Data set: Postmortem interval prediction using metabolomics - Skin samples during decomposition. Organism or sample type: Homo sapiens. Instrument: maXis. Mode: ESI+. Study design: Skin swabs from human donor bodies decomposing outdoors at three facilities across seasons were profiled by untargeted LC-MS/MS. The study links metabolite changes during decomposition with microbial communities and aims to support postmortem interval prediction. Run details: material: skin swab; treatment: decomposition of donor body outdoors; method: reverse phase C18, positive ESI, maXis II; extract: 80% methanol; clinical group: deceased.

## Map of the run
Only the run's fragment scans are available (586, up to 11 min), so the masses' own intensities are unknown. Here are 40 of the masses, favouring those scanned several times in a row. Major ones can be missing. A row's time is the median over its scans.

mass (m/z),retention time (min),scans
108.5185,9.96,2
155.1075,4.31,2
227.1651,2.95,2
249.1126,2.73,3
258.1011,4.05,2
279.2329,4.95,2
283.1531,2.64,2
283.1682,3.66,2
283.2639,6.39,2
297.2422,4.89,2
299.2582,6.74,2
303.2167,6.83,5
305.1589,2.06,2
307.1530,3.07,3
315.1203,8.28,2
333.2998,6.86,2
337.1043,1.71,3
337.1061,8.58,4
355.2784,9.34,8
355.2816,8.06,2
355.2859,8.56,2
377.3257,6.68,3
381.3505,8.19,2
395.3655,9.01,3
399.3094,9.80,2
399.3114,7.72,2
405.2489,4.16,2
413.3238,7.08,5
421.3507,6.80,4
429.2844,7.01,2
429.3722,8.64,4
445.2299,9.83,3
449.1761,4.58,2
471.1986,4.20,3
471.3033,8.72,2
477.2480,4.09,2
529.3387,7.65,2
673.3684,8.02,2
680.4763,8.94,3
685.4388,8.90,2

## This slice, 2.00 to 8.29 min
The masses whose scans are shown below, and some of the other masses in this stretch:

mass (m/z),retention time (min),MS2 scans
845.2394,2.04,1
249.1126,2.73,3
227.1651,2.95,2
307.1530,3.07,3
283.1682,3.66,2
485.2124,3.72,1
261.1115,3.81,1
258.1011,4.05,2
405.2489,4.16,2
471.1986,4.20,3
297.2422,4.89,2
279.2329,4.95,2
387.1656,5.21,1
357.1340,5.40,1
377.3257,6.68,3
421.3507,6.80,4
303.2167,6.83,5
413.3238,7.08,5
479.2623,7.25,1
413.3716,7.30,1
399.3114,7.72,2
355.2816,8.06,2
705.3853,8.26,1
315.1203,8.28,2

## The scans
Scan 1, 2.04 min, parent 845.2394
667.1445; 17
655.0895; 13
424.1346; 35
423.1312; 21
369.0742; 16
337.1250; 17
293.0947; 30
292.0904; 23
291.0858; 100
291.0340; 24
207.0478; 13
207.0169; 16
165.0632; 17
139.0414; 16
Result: Likely formula C20H22O10 ([2M+H]+, ion C40H45O20+). Another ion of the same compound would help confirm this. (p = 0.73).
Annotated peaks:
207.0478 C7H11O7+
291.0340 C10H11O10+
291.0858 C15H15O6+
293.0947 C22H13O+
655.0895 C30H23O17+
667.1445 C29H31O18+

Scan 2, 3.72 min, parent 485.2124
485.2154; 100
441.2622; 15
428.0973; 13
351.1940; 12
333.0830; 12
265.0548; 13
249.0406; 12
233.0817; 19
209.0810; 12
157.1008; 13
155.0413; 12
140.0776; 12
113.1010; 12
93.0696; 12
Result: Ion formula C25H34NaO8+; adduct and structure open. Another ion of the same compound would help confirm this.

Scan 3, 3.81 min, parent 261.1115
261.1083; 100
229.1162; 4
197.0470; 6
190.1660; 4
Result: Best ion formula, uncertain: C13H18NaO4+. Another ion of the same compound would help confirm this.

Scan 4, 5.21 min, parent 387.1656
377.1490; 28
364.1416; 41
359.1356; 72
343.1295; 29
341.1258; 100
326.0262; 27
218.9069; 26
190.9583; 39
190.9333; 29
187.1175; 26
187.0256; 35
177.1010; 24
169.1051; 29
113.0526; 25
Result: Precursor loses C2H4 to 359.1356, C2H6O to 341.1258. No confident formula. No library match.

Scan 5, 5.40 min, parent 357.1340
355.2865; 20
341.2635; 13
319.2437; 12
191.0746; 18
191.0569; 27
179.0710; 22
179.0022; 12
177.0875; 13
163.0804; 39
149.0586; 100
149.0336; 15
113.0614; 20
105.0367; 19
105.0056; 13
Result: Best ion formula, uncertain: C20H21O6+. Another ion of the same compound would help confirm this. (p = 0.54).
Annotated peaks:
113.0614 C6H9O2+
149.0586 C9H9O2+
179.0710 C10H11O3+
191.0569 C7H11O6+

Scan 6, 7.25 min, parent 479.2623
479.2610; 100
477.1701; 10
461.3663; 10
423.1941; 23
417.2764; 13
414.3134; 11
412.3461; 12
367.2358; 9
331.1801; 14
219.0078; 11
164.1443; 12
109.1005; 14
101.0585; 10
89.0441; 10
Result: Low-mass fragments fit 164.1443 C11H18N+. No confident formula. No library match.

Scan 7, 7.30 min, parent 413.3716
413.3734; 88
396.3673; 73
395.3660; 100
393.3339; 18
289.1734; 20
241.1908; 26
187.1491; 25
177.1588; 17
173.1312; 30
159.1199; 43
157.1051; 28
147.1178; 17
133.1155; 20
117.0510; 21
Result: Best ion formula, uncertain: C29H49O+. A better scan would help confirm this. Some main peaks are unassigned, so the spectrum may be mixed.

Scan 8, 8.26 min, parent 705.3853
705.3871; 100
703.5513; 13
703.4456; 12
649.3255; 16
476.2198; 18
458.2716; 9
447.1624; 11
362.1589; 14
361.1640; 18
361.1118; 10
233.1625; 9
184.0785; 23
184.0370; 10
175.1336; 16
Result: Precursor loses C4H8 to 649.3255. No confident formula. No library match.

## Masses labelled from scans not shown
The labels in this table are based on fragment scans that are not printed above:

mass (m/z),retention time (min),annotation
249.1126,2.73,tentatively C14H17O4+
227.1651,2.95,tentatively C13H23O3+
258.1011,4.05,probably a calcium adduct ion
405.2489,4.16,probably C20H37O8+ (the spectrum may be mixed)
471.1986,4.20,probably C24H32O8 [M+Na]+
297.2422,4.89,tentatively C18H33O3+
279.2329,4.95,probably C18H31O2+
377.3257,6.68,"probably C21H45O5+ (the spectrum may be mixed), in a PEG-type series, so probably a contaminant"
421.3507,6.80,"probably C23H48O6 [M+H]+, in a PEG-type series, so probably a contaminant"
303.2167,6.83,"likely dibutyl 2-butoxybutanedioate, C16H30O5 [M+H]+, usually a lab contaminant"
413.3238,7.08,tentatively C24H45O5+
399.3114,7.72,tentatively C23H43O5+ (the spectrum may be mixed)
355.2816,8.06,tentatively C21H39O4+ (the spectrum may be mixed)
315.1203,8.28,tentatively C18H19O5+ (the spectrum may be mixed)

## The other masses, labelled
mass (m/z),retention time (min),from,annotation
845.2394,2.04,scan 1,probably C20H22O10 [2M+H]+
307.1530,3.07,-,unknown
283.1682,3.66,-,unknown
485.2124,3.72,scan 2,probably C25H34NaO8+
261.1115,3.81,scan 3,tentatively C13H18NaO4+
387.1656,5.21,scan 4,unknown
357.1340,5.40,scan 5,tentatively C20H21O6+
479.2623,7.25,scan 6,unknown
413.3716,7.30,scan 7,tentatively C29H49O+ (the spectrum may be mixed)
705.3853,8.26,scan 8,unknown